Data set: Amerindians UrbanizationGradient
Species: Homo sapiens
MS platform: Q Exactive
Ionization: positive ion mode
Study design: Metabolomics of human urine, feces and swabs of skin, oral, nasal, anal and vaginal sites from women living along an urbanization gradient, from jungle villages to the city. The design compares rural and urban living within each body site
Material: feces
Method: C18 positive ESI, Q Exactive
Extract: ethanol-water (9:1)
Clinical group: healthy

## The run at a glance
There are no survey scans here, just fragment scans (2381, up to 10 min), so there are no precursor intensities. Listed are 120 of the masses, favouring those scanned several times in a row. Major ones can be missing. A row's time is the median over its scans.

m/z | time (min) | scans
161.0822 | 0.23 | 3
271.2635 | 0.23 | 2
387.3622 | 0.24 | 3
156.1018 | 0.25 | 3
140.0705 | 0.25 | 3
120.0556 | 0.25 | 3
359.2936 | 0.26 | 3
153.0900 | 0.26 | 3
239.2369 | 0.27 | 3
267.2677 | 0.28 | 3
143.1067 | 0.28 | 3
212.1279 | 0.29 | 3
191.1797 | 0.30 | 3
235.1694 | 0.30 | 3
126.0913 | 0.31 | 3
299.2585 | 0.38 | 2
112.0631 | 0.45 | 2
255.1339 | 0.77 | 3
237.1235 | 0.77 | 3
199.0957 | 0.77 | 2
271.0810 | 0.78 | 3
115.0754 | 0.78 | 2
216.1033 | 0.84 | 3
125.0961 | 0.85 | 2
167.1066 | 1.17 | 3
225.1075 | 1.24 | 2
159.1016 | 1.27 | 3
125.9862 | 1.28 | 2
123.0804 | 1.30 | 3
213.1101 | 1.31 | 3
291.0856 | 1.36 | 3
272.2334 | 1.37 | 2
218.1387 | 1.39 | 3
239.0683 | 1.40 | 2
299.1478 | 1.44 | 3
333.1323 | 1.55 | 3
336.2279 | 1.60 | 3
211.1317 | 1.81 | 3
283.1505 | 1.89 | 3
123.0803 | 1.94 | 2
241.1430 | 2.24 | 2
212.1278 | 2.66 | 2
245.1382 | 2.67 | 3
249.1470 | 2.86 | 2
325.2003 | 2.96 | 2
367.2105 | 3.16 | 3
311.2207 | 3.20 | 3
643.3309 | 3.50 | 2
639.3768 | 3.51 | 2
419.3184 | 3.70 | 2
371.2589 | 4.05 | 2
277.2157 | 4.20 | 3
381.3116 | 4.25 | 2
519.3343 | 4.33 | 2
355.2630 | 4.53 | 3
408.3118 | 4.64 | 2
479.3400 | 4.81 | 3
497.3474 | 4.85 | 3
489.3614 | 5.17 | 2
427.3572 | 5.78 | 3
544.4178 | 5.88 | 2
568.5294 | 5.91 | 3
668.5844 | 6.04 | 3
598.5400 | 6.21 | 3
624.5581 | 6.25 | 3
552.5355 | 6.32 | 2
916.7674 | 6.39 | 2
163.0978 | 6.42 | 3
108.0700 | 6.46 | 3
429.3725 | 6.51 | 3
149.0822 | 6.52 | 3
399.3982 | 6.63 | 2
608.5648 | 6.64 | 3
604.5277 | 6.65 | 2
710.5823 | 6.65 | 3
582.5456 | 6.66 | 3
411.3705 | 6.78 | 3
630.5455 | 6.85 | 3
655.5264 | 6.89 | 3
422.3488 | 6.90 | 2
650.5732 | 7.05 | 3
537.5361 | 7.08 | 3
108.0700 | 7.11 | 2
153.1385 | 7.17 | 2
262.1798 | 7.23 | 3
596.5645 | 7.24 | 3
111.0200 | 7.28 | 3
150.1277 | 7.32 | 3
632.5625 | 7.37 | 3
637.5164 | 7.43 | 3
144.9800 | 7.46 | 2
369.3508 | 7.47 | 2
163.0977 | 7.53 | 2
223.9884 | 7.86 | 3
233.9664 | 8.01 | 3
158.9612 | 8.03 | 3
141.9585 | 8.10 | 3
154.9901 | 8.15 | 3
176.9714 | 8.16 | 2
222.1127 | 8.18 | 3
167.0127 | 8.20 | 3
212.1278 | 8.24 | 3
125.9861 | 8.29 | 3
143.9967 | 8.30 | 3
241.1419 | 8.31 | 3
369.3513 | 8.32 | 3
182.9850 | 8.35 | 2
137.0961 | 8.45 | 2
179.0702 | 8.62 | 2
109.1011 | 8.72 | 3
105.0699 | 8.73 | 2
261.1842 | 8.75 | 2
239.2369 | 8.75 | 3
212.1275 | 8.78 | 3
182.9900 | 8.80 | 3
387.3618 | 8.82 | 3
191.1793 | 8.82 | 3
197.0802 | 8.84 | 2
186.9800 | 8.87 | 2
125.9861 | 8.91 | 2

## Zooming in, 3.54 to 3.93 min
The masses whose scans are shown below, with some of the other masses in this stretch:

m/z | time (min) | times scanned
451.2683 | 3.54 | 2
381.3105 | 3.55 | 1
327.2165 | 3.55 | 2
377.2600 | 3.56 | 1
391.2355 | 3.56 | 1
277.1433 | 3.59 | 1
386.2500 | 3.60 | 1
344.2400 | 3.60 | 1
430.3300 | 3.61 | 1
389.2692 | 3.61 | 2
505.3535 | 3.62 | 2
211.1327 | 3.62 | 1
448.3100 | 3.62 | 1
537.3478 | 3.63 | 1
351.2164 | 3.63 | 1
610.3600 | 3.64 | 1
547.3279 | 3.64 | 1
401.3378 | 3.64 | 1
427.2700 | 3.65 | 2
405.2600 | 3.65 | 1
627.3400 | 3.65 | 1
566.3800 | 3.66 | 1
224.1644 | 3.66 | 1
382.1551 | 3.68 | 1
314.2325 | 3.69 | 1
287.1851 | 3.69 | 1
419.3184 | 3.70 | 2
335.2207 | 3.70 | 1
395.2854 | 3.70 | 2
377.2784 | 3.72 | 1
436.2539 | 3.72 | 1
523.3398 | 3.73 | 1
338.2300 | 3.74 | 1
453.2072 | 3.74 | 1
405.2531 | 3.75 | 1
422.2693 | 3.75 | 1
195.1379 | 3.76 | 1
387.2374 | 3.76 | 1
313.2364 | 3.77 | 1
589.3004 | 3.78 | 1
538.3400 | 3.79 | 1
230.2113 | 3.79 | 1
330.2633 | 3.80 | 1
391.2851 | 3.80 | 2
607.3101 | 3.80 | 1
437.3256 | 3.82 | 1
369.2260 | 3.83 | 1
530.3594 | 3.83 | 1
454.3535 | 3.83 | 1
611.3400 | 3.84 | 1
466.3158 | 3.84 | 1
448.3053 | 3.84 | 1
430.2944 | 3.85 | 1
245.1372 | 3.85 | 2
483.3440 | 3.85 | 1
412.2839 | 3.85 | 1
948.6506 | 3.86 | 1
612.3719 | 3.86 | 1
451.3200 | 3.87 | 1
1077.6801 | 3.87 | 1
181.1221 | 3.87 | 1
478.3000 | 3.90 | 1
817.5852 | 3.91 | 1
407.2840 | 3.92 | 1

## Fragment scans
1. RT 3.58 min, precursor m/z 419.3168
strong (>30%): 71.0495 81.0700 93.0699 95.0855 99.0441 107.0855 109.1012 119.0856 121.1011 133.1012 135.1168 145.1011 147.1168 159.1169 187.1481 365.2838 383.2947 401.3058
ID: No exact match. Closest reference: Deoxycholic acid, CC(CCC(=O)O)C1CCC2C3CCC4CC(O)CCC4(C)C3CC(O)C12C ([M+H-H2O]+ 375.2894), shifted by +44.0262 (+C2H4O). That gives C26H43O4+. Treat the relationship as a lead only.
Annotated peaks:
  m/z 81.0700 C6H9+
  m/z 93.0699 C7H9+
  m/z 95.0855 C7H11+
  m/z 107.0855 C8H11+
  m/z 109.1012 C8H13+
  m/z 119.0856 C9H11+
  m/z 145.1011 C11H13+
  m/z 147.1168 C11H15+
  m/z 159.1169 C12H15+
  m/z 187.1481 C14H19+
  m/z 365.2838 C26H37O+ (3 H2O lost)
  m/z 383.2947 C26H39O2+ (2 H2O lost)
  m/z 401.3058 C26H41O3+ (H2O lost)

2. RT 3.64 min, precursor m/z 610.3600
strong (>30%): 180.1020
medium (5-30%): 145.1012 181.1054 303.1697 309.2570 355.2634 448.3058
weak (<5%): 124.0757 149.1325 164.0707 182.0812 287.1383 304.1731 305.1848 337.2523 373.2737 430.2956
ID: Tentative composition C33H48N5O6+. (p = 0.84). Class: Tetrapyrroles and derivatives.
Annotated peaks:
  m/z 124.0757 C7H10NO+
  m/z 145.1012 C11H13+
  m/z 180.1020 C10H14NO2+
  m/z 303.1697 C17H23N2O3+
  m/z 309.2570 C23H33+
  m/z 337.2523 C24H33O+
  m/z 355.2634 C24H35O2+

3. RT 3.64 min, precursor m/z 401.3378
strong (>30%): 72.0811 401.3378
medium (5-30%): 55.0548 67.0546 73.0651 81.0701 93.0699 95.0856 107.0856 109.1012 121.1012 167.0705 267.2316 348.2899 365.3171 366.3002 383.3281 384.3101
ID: Ion C22H45N2O4+, likely [M+H]+ of C22H44N2O4; structure open. (p = 0.94).
Annotated peaks:
  m/z 55.0548 C4H7+
  m/z 67.0546 C5H7+
  m/z 72.0811 C4H10N+
  m/z 73.0651 C4H9O+
  m/z 81.0701 C6H9+
  m/z 93.0699 C7H9+
  m/z 95.0856 C7H11+
  m/z 107.0856 C8H11+
  m/z 109.1012 C8H13+
  m/z 167.0705 C9H11O3+
  m/z 267.2316 C17H31O2+
  m/z 348.2899 C22H38NO2+ (2 H2O + NH3 lost)
  m/z 365.3171 C22H41N2O2+ (2 H2O lost)
  m/z 366.3002 C22H40NO3+ (H2O + NH3 lost)
  m/z 383.3281 C22H43N2O3+ (H2O lost)
  m/z 384.3101 C22H42NO4+ (NH3 lost)
  m/z 401.3378 C22H45N2O4+ (precursor)

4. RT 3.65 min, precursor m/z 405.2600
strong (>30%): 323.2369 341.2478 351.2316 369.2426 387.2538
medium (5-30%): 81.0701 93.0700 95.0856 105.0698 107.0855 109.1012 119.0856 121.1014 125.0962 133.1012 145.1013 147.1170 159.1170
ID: Ion C24H37O5+, likely [M+H]+ of C24H36O5; structure open. (p = 0.91). Class: Steroids and steroid derivatives.
Annotated peaks:
  m/z 81.0701 C6H9+
  m/z 93.0700 C7H9+
  m/z 95.0856 C7H11+
  m/z 105.0698 C8H9+
  m/z 107.0855 C8H11+
  m/z 109.1012 C8H13+
  m/z 119.0856 C9H11+
  m/z 125.0962 C8H13O+
  m/z 145.1013 C11H13+
  m/z 147.1170 C11H15+
  m/z 159.1170 C12H15+
  m/z 323.2369 C23H31O+
  m/z 341.2478 C23H33O2+ (CH2O2 + H2O lost)
  m/z 351.2316 C24H31O2+ (3 H2O lost)
  m/z 369.2426 C24H33O3+ (2 H2O lost)
  m/z 387.2538 C24H35O4+ (H2O lost)

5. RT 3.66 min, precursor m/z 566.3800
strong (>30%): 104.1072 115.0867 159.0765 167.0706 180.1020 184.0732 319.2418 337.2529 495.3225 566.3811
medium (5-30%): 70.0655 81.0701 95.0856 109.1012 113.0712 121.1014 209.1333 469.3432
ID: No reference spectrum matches. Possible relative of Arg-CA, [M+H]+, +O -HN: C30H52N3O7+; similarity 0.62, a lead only. No confident formula. Low-mass fragments fit 115.0867 C5H11N2O+, 113.0712 C5H9N2O+, 109.1012 C8H13+, 104.1072 C5H14NO+, 95.0856 C7H11+, 81.0701 C6H9+, 70.0655 C4H8N+. Commonly read as 104.1072 (choline), 70.0655 (proline immonium), though other structures fit.

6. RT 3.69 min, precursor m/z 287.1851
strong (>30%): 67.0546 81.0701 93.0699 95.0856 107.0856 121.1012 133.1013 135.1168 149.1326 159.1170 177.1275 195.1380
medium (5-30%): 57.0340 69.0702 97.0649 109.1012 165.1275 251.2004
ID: Composition C15H27O5+; not identified further. (p = 0.97).
Annotated peaks:
  m/z 57.0340 C3H5O+
  m/z 67.0546 C5H7+
  m/z 69.0702 C5H9+
  m/z 81.0701 C6H9+
  m/z 93.0699 C7H9+
  m/z 95.0856 C7H11+
  m/z 97.0649 C6H9O+
  m/z 107.0856 C8H11+
  m/z 109.1012 C8H13+
  m/z 149.1326 C11H17+
  m/z 159.1170 C12H15+
  m/z 165.1275 C11H17O+
  m/z 177.1275 C12H17O+
  m/z 195.1380 C12H19O2+ (C3H8O3 lost)

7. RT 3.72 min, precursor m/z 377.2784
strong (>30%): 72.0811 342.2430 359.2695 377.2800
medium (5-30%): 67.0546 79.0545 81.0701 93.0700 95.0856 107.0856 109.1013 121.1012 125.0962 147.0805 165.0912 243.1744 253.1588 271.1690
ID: Ion C22H37N2O3+, likely [M+H]+ of C22H36N2O3; structure open. (p = 0.94).
Annotated peaks:
  m/z 67.0546 C5H7+
  m/z 72.0811 C4H10N+
  m/z 79.0545 C6H7+
  m/z 81.0701 C6H9+
  m/z 93.0700 C7H9+
  m/z 95.0856 C7H11+
  m/z 107.0856 C8H11+
  m/z 109.1013 C8H13+
  m/z 125.0962 C8H13O+
  m/z 147.0805 C10H11O+
  m/z 165.0912 C10H13O2+
  m/z 243.1744 C17H23O+
  m/z 342.2430 C22H32NO2+ (H2O + NH3 lost)
  m/z 359.2695 C22H35N2O2+ (H2O lost)
  m/z 377.2800 C22H37N2O3+ (precursor)

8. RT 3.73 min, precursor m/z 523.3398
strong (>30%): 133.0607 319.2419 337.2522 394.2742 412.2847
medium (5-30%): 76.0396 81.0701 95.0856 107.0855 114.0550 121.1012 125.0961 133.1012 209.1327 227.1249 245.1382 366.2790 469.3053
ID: Likely CC(CCC(=O)NCC(=O)NCC(=O)O)C1CCC2C3C(O)CC4CC(O)CCC4(C)C3CC(O)C12C or a close isomer (C28H46N2O7, [M+H]+). (p = 0.71). Class: Steroids and steroid derivatives.
Annotated peaks:
  m/z 76.0396 C2H6NO2+
  m/z 81.0701 C6H9+
  m/z 95.0856 C7H11+
  m/z 107.0855 C8H11+
  m/z 114.0550 C5H8NO2+
  m/z 125.0961 C8H13O+
  m/z 133.0607 C4H9N2O3+
  m/z 209.1327 C16H17+
  m/z 227.1249 C7H19N2O6+
  m/z 245.1382 C12H21O5+
  m/z 366.2790 C25H36NO+
  m/z 394.2742 C26H36NO2+
  m/z 412.2847 C26H38NO3+
  m/z 469.3053 C28H41N2O4+ (3 H2O lost)

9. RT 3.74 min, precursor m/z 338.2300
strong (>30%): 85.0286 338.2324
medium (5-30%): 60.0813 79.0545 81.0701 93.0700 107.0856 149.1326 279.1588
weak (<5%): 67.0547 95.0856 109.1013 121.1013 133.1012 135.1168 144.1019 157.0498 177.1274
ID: Composition C19H32NO4+; not identified further. (p = 1.00). Class: Fatty Acyls.
Annotated peaks:
  m/z 60.0813 C3H10N+
  m/z 79.0545 C6H7+
  m/z 81.0701 C6H9+
  m/z 85.0286 C4H5O2+
  m/z 93.0700 C7H9+
  m/z 95.0856 C7H11+
  m/z 107.0856 C8H11+
  m/z 149.1326 C11H17+
  m/z 177.1274 C12H17O+
  m/z 279.1588 C16H23O4+ (C3H9N lost)
  m/z 338.2324 C19H32NO4+ (precursor)

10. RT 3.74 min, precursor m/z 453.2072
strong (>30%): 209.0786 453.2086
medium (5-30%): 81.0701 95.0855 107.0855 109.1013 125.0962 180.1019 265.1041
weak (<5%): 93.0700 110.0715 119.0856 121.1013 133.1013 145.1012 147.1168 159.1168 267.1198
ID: Ion C21H34NaO9+, likely [M+Na]+ of C21H34O9; structure open. (p = 0.95).
Annotated peaks:
  m/z 81.0701 C6H9+
  m/z 93.0700 C7H9+
  m/z 95.0855 C7H11+
  m/z 107.0855 C8H11+
  m/z 109.1013 C8H13+
  m/z 119.0856 C9H11+
  m/z 125.0962 C8H13O+
  m/z 145.1012 C11H13+
  m/z 147.1168 C11H15+
  m/z 159.1168 C12H15+
  m/z 209.0786 C9H14NaO4+
  m/z 265.1041 C12H18NaO5+
  m/z 267.1198 C12H20NaO5+
  m/z 453.2086 C21H34NaO9+ (precursor)

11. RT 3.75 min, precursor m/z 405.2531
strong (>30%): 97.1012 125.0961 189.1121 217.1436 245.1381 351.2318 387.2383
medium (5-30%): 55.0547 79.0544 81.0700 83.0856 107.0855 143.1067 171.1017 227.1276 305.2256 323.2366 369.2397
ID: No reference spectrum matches. No confident formula. Low-mass fragments fit 107.0855 C8H11+, 97.1012 C7H13+, 83.0856 C6H11+, 81.0700 C6H9+, 79.0544 C6H7+, 55.0547 C4H7+.

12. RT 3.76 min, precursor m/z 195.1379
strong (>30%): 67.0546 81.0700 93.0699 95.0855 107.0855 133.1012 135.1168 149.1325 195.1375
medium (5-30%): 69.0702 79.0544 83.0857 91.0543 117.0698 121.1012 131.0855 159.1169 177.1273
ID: Composition C12H19O2+; not identified further. (p = 1.00).
Annotated peaks:
  m/z 67.0546 C5H7+
  m/z 69.0702 C5H9+
  m/z 79.0544 C6H7+
  m/z 81.0700 C6H9+
  m/z 83.0857 C6H11+
  m/z 91.0543 C7H7+
  m/z 93.0699 C7H9+
  m/z 95.0855 C7H11+
  m/z 107.0855 C8H11+ (C4H8O2 lost)
  m/z 117.0698 C9H9+
  m/z 131.0855 C10H11+
  m/z 149.1325 C11H17+ (CH2O2 lost)
  m/z 159.1169 C12H15+ (2 H2O lost)
  m/z 177.1273 C12H17O+ (H2O lost)
  m/z 195.1375 C12H19O2+ (precursor)

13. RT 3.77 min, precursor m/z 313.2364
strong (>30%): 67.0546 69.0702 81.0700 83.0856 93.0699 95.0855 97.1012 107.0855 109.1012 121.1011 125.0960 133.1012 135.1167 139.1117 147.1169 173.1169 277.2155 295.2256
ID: Composition C18H33O4+; not identified further. (p = 1.00).
Annotated peaks:
  m/z 67.0546 C5H7+
  m/z 69.0702 C5H9+
  m/z 81.0700 C6H9+
  m/z 83.0856 C6H11+
  m/z 93.0699 C7H9+
  m/z 95.0855 C7H11+
  m/z 97.1012 C7H13+
  m/z 107.0855 C8H11+
  m/z 109.1012 C8H13+
  m/z 125.0960 C8H13O+
  m/z 139.1117 C9H15O+
  m/z 147.1169 C11H15+
  m/z 173.1169 C9H17O3+
  m/z 277.2155 C18H29O2+ (2 H2O lost)
  m/z 295.2256 C18H31O3+ (H2O lost)

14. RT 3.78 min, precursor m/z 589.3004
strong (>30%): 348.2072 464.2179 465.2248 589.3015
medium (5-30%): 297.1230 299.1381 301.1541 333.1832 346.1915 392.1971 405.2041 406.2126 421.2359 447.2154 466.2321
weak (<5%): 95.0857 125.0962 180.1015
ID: Ion C33H41N4O6+, likely [M+H]+ of C33H40N4O6; structure open. (p = 0.83). Class: Tetrapyrroles and derivatives.
Annotated peaks:
  m/z 297.1230 C17H17N2O3+
  m/z 299.1381 C17H19N2O3+
  m/z 301.1541 C17H21N2O3+
  m/z 346.1915 C22H24N3O+
  m/z 348.2072 C22H26N3O+
  m/z 392.1971 C23H26N3O3+
  m/z 406.2126 C24H28N3O3+
  m/z 447.2154 C28H31O5+
  m/z 464.2179 C26H30N3O5+
  m/z 465.2248 C28H33O6+
  m/z 466.2321 C26H32N3O5+
  m/z 589.3015 C33H41N4O6+ (precursor)
Possible structures for C33H40N4O6 [M+H]+ (probability):
  CC=C1C(=CC2=NC(=Cc3[nH]c(CC4NC(=O)C(CC)=C4C)c(C)c3CCC(=O)O)C(CCC(=O)O)=C2C)NC(=O)C1C (in silico) (0.10)
  something else (0.90)

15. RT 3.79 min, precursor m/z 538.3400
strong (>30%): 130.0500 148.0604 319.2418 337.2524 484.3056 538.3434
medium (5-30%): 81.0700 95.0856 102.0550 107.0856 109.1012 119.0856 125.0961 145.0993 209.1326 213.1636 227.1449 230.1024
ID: Putatively Glu-CA (C29H47NO8, [M+H]+): C1(O)CC2CC(O)CCC2(C)C2CC(O)C3(C)C(C(C)CCC(=O)NC(CCC(=O)O)C(=O)O)CCC3C12 Could also be Glu-aMCA (CC(CCC(=O)NC(CCC(=O)O)C(=O)O)C1CCC2C3C(O)C(O)C4CC(O)CCC4(C)C3CCC12C).
Annotated peaks:
  m/z 81.0700 C6H9+
  m/z 95.0856 C7H11+
  m/z 102.0550 C4H8NO2+
  m/z 107.0856 C8H11+
  m/z 109.1012 C8H13+
  m/z 119.0856 C9H11+
  m/z 130.0500 C5H8NO3+
  m/z 148.0604 C5H10NO4+
  m/z 209.1326 C16H17+
  m/z 213.1636 C16H21+
  m/z 230.1024 C10H16NO5+
  m/z 484.3056 C29H42NO5+ (3 H2O lost)
  m/z 538.3434 C29H48NO8+ (precursor)

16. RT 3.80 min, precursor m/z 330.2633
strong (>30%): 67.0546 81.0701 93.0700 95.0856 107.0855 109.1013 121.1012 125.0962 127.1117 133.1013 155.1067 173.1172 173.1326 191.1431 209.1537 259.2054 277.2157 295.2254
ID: Ion C18H36NO4+, likely [M+NH4]+ of C18H32O4; structure open. (p = 0.76).
Annotated peaks:
  m/z 67.0546 C5H7+
  m/z 81.0701 C6H9+
  m/z 93.0700 C7H9+
  m/z 95.0856 C7H11+
  m/z 107.0855 C8H11+
  m/z 109.1013 C8H13+
  m/z 125.0962 C8H13O+
  m/z 127.1117 C8H15O+
  m/z 155.1067 C9H15O2+
  m/z 173.1172 C9H17O3+
  m/z 173.1326 C13H17+
  m/z 259.2054 C18H27O+
  m/z 277.2157 C18H29O2+ (2 H2O + NH3 lost)
  m/z 295.2254 C18H31O3+ (H2O + NH3 lost)

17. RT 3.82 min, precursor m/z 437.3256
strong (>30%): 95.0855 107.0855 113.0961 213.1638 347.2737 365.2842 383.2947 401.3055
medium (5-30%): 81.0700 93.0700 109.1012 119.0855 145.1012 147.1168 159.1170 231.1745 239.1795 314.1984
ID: Ion C26H45O5+, likely [M+H]+ of C26H44O5; structure open. (p = 0.77). Class: Steroids and steroid derivatives.
Annotated peaks:
  m/z 81.0700 C6H9+
  m/z 93.0700 C7H9+
  m/z 95.0855 C7H11+
  m/z 107.0855 C8H11+
  m/z 109.1012 C8H13+
  m/z 113.0961 C7H13O+
  m/z 119.0855 C9H11+
  m/z 145.1012 C11H13+
  m/z 147.1168 C11H15+
  m/z 159.1170 C12H15+
  m/z 213.1638 C16H21+
  m/z 231.1745 C16H23O+
  m/z 239.1795 C18H23+
  m/z 347.2737 C26H35+
  m/z 365.2842 C26H37O+
  m/z 383.2947 C26H39O2+ (3 H2O lost)
  m/z 401.3055 C26H41O3+ (2 H2O lost)

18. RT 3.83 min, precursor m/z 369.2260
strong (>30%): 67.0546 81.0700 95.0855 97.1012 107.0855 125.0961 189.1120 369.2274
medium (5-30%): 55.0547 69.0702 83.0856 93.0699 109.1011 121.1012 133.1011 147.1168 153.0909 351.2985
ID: Ion C20H33O6+, likely [M+H]+ of C20H32O6; structure open. (p = 0.73).
Annotated peaks:
  m/z 55.0547 C4H7+
  m/z 67.0546 C5H7+
  m/z 69.0702 C5H9+
  m/z 81.0700 C6H9+
  m/z 83.0856 C6H11+
  m/z 93.0699 C7H9+
  m/z 95.0855 C7H11+
  m/z 97.1012 C7H13+
  m/z 107.0855 C8H11+
  m/z 109.1011 C8H13+
  m/z 125.0961 C8H13O+
  m/z 147.1168 C11H15+
  m/z 153.0909 C9H13O2+
  m/z 189.1120 C9H17O4+
  m/z 369.2274 C20H33O6+ (precursor)

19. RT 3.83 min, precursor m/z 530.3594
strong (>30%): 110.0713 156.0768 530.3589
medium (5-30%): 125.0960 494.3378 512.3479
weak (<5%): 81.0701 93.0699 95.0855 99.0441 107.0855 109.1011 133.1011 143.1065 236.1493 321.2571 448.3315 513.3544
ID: Likely His-CDCA, CC(CCC(=O)NC(Cc1cnc[nH]1)C(=O)O)C1CCC2C3C(O)CC4CC(O)CCC4(C)C3CCC12C or a close isomer (C30H47N3O5, [M+H]+). (p = 0.79).
Annotated peaks:
  m/z 110.0713 C5H8N3+
  m/z 125.0960 C8H13O+
  m/z 143.1065 C8H15O2+
  m/z 156.0768 C6H10N3O2+
  m/z 494.3378 C30H44N3O3+ (2 H2O lost)
  m/z 512.3479 C30H46N3O4+ (H2O lost)
  m/z 530.3589 C30H48N3O5+ (precursor)

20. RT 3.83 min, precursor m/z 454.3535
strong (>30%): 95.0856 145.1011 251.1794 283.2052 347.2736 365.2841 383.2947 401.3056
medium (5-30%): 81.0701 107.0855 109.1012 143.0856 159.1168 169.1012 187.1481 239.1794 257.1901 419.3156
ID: Appears at about the same time as scan 17, and the two masses fit one molecule, C26H44O5, as [M+H]+ there and [M+NH4]+ here. The ion is then C26H48NO5+.
Annotated peaks:
  m/z 81.0701 C6H9+
  m/z 95.0856 C7H11+
  m/z 107.0855 C8H11+
  m/z 109.1012 C8H13+
  m/z 143.0856 C11H11+
  m/z 145.1011 C11H13+
  m/z 159.1168 C12H15+
  m/z 169.1012 C13H13+
  m/z 187.1481 C14H19+
  m/z 239.1794 C18H23+
  m/z 365.2841 C26H37O+
  m/z 383.2947 C26H39O2+
  m/z 401.3056 C26H41O3+ (2 H2O + NH3 lost)
  m/z 419.3156 C26H43O4+ (H2O + NH3 lost)

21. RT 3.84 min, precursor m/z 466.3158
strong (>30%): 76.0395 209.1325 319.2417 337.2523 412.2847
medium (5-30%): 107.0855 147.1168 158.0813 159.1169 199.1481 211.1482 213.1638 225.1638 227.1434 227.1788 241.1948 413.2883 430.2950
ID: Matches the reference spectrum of glycocholic acid. Formula C26H43NO6, ion [M+H]+, structure C1C(O)C2C(CC(O)C3(C)C(C(C)CCC(O)=NCC(=O)O)CCC23)C2(C)CCC(O)CC12.
Annotated peaks:
  m/z 76.0395 C2H6NO2+
  m/z 107.0855 C8H11+
  m/z 147.1168 C11H15+
  m/z 158.0813 C7H12NO3+ (*C(C)CCC(O)=NCC(=O)O)
  m/z 159.1169 C12H15+
  m/z 199.1481 C15H19+
  m/z 209.1325 C16H17+
  m/z 211.1482 C16H19+
  m/z 213.1638 C16H21+
  m/z 225.1638 C17H21+
  m/z 227.1434 C16H19O+
  m/z 227.1788 C17H23+
  m/z 241.1948 C18H25+
  m/z 319.2417 C24H31+
  m/z 337.2523 C24H33O+
  m/z 412.2847 C26H38NO3+ (3 H2O lost)
  m/z 430.2950 C26H40NO4+ (2 H2O lost)

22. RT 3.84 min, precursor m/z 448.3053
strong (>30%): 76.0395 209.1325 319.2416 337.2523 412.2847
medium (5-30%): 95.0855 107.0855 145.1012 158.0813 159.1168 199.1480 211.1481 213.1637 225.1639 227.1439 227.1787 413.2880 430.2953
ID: Elutes with scan 21, and together they fit one molecule, C26H43NO6, as [M+H]+ there and [M+H-H2O]+ here. That would make the ion C26H42NO5+.
Annotated peaks:
  m/z 76.0395 C2H6NO2+
  m/z 95.0855 C7H11+
  m/z 107.0855 C8H11+
  m/z 145.1012 C11H13+
  m/z 158.0813 C7H12NO3+
  m/z 159.1168 C12H15+
  m/z 199.1480 C15H19+
  m/z 209.1325 C16H17+
  m/z 211.1481 C16H19+
  m/z 213.1637 C16H21+
  m/z 225.1639 C17H21+
  m/z 227.1439 C16H19O+
  m/z 227.1787 C17H23+
  m/z 319.2416 C24H31+
  m/z 337.2523 C24H33O+
  m/z 412.2847 C26H38NO3+ (2 H2O lost)
  m/z 430.2953 C26H40NO4+ (H2O lost)

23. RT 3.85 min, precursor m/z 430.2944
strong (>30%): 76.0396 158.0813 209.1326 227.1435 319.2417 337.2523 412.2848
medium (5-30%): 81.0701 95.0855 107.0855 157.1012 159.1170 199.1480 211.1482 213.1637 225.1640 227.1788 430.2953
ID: Comes out with scan 21, and the two masses fit one molecule, C26H43NO6, as [M+H]+ there and [M+H-2H2O]+ here. So this ion is probably C26H40NO4+.
Annotated peaks:
  m/z 76.0396 C2H6NO2+
  m/z 81.0701 C6H9+
  m/z 95.0855 C7H11+
  m/z 107.0855 C8H11+
  m/z 157.1012 C12H13+
  m/z 158.0813 C7H12NO3+
  m/z 159.1170 C12H15+
  m/z 199.1480 C15H19+
  m/z 209.1326 C16H17+
  m/z 211.1482 C16H19+
  m/z 213.1637 C16H21+
  m/z 225.1640 C17H21+
  m/z 227.1435 C16H19O+
  m/z 227.1788 C17H23+
  m/z 319.2417 C24H31+
  m/z 337.2523 C24H33O+ (C2H7NO3 lost)
  m/z 412.2848 C26H38NO3+ (H2O lost)
  m/z 430.2953 C26H40NO4+ (precursor)

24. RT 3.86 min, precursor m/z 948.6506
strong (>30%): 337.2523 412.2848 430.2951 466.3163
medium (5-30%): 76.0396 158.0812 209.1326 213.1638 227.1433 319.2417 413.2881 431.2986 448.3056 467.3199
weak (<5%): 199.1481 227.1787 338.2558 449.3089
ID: Comes out with scan 21, and together they fit one molecule, C26H43NO6, as [M+H]+ there and [2M+NH4]+ here. Likely glycocholic acid, CC(CCC(=O)NCC(=O)O)C1CCC2C3C(O)CC4CC(O)CCC4(C)C3CC(O)C12C or a close isomer (C26H43NO6, [2M+NH4]+). (p = 0.89). Class: Steroids and steroid derivatives. Another ion of the same compound would help confirm this.
Annotated peaks:
  m/z 76.0396 C2H6NO2+
  m/z 158.0812 C7H12NO3+
  m/z 209.1326 C16H17+
  m/z 213.1638 C16H21+
  m/z 227.1433 C16H19O+
  m/z 227.1787 C17H23+
  m/z 319.2417 C24H31+
  m/z 337.2523 C24H33O+
  m/z 412.2848 C26H38NO3+
  m/z 430.2951 C26H40NO4+
  m/z 448.3056 C26H42NO5+
  m/z 466.3163 C26H44NO6+

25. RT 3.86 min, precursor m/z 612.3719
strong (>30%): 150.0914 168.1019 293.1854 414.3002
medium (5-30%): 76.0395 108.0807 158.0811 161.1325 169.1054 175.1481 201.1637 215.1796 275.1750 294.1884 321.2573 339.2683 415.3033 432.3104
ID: Ion C32H54NO10+, likely [M+H]+ of C32H53NO10; structure open. (p = 0.89). Class: Steroids and steroid derivatives.
Annotated peaks:
  m/z 76.0395 C2H6NO2+
  m/z 108.0807 C7H10N+
  m/z 150.0914 C9H12NO+
  m/z 158.0811 C7H12NO3+
  m/z 161.1325 C12H17+
  m/z 168.1019 C9H14NO2+
  m/z 175.1481 C13H19+
  m/z 201.1637 C15H21+
  m/z 215.1796 C16H23+
  m/z 321.2573 C24H33+
  m/z 339.2683 C24H35O+
  m/z 414.3002 C26H40NO3+
  m/z 432.3104 C26H42NO4+
Possible structures for C32H53NO10 [M+H]+ (probability):
  CC(CCC(=O)NCC(=O)O)C1CCC2C3CCC4CC(OC5OC(CO)C(O)C(O)C5O)CCC4(C)C3CC(O)C12C (0.28)
  CC(CCC(=O)NCC(=O)O)C1CCC2C3CCC4CC(O)CCC4(C)C3CC(OC3OC(CO)C(O)C(O)C3O)C12C (in silico) (0.03)
  something else (0.69)

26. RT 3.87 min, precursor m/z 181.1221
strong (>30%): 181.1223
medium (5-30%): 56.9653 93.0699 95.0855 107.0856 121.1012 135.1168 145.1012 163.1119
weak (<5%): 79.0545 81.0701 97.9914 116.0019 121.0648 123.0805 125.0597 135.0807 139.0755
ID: [M+H]+, C11H16O2, CC1(C)CCCC2(C)OC(=O)C=C12, Dihydroactinidiolide [level 2]. Compound class: Organoheterocyclic compounds / Benzofurans.
Annotated peaks:
  m/z 79.0545 C6H7+
  m/z 81.0701 C6H9+
  m/z 93.0699 C7H9+ (C4H8O2 lost)
  m/z 95.0855 C7H11+ (C4H6O2 lost)
  m/z 107.0856 C8H11+ (C3H6O2 lost)
  m/z 121.0648 C8H9O+ (C3H8O lost)
  m/z 123.0805 C8H11O+ (C3H6O lost)
  m/z 125.0597 C7H9O2+ (C4H8 lost)
  m/z 139.0755 C8H11O2+ (C3H6 lost)
  m/z 145.1012 C11H13+ (2 H2O lost)
  m/z 163.1119 C11H15O+ (H2O lost)
  m/z 181.1223 C11H17O2+ (precursor)

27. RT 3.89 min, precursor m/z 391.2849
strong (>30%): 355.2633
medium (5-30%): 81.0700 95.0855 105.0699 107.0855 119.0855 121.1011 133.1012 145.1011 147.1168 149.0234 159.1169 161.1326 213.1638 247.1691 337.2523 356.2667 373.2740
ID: Composition C24H39O4+; not identified further. (p = 1.00). Class: Steroids and steroid derivatives.
Annotated peaks:
  m/z 81.0700 C6H9+
  m/z 95.0855 C7H11+
  m/z 105.0699 C8H9+
  m/z 107.0855 C8H11+
  m/z 119.0855 C9H11+
  m/z 145.1011 C11H13+
  m/z 147.1168 C11H15+
  m/z 149.0234 C8H5O3+
  m/z 159.1169 C12H15+
  m/z 161.1326 C12H17+
  m/z 213.1638 C16H21+
  m/z 247.1691 C16H23O2+
  m/z 337.2523 C24H33O+ (3 H2O lost)
  m/z 355.2633 C24H35O2+ (2 H2O lost)
  m/z 373.2740 C24H37O3+ (H2O lost)

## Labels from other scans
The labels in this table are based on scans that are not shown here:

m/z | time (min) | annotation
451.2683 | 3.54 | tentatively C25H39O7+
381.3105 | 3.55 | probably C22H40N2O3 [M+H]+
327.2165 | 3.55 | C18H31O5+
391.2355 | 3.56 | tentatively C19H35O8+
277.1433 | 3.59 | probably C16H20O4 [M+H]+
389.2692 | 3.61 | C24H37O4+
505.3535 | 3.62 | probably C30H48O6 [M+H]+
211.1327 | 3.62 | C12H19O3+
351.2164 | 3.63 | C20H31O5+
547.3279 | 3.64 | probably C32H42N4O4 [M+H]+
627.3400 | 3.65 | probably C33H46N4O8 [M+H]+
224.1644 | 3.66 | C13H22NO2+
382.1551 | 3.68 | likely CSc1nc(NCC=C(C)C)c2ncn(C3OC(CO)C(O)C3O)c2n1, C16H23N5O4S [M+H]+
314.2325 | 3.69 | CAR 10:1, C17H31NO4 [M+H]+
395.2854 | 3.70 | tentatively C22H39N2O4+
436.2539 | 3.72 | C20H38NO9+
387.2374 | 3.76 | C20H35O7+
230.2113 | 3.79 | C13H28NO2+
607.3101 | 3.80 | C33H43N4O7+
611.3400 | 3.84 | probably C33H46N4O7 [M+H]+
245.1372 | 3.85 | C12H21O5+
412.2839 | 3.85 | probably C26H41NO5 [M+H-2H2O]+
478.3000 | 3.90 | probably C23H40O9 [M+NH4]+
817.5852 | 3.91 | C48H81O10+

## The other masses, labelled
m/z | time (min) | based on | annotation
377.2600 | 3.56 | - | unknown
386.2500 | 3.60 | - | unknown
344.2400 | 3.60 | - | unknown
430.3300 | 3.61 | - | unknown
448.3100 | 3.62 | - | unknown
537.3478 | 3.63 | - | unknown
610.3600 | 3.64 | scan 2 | tentatively C33H48N5O6+
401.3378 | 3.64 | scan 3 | probably C22H44N2O4 [M+H]+
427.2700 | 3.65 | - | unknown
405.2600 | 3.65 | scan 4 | probably C24H36O5 [M+H]+
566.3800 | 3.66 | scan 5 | unknown
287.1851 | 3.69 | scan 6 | C15H27O5+
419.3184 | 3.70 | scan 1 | C26H43O4+
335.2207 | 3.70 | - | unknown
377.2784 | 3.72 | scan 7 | probably C22H36N2O3 [M+H]+
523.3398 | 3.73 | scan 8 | likely CC(CCC(=O)NCC(=O)NCC(=O)O)C1CCC2C3C(O)CC4CC(O)CCC4(C)C3CC(O)C12C or an isomer, C28H46N2O7 [M+H]+
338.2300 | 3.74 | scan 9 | C19H32NO4+
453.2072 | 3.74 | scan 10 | probably C21H34O9 [M+Na]+
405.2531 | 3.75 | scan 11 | unknown
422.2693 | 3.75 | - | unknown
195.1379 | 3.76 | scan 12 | C12H19O2+
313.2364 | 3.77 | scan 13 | C18H33O4+
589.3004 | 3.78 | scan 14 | probably C33H40N4O6 [M+H]+
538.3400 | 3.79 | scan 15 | putatively Glu-CA or an isomer, C29H47NO8 [M+H]+
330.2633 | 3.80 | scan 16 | probably C18H32O4 [M+NH4]+
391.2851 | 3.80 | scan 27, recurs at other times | C24H39O4+ (perhaps background, or a peak's tail)
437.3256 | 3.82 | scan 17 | probably C26H44O5 [M+H]+
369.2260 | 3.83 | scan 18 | probably C20H32O6 [M+H]+
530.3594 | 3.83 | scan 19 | likely His-CDCA or an isomer, C30H47N3O5 [M+H]+
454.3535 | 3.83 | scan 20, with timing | probably [M+NH4]+ of the molecule that gives 437.3256 (C26H44O5)
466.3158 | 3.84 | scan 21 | putatively glycocholic acid, C26H43NO6 [M+H]+
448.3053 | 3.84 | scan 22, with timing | probably [M+H-H2O]+ of the molecule that gives 466.3158 (putatively glycocholic acid)
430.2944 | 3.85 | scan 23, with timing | probably [M+H-2H2O]+ of the molecule that gives 466.3158 (putatively glycocholic acid)
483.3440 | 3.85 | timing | probably [M+NH4]+ of the molecule that gives 466.3158 (putatively glycocholic acid)
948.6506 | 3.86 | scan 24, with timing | probably [2M+NH4]+ of the molecule that gives 466.3158 (putatively glycocholic acid)
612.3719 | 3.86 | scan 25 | probably C32H53NO10 [M+H]+
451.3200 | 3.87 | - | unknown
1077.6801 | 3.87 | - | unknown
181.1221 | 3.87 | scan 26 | putatively Dihydroactinidiolide, C11H16O2 [M+H]+
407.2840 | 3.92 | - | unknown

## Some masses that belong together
- At 3.82 min, 2 masses probably come from one molecule, C26H44O5: 437.3256 [M+H]+ and 454.3535 [M+NH4]+.
- At 3.84 min, 5 masses probably come from one molecule, putatively glycocholic acid (C26H43NO6): 466.3158 [M+H]+, 483.3440 [M+NH4]+, 448.3053 [M+H-H2O]+, 430.2944 [M+H-2H2O]+ and 948.6506 [2M+NH4]+.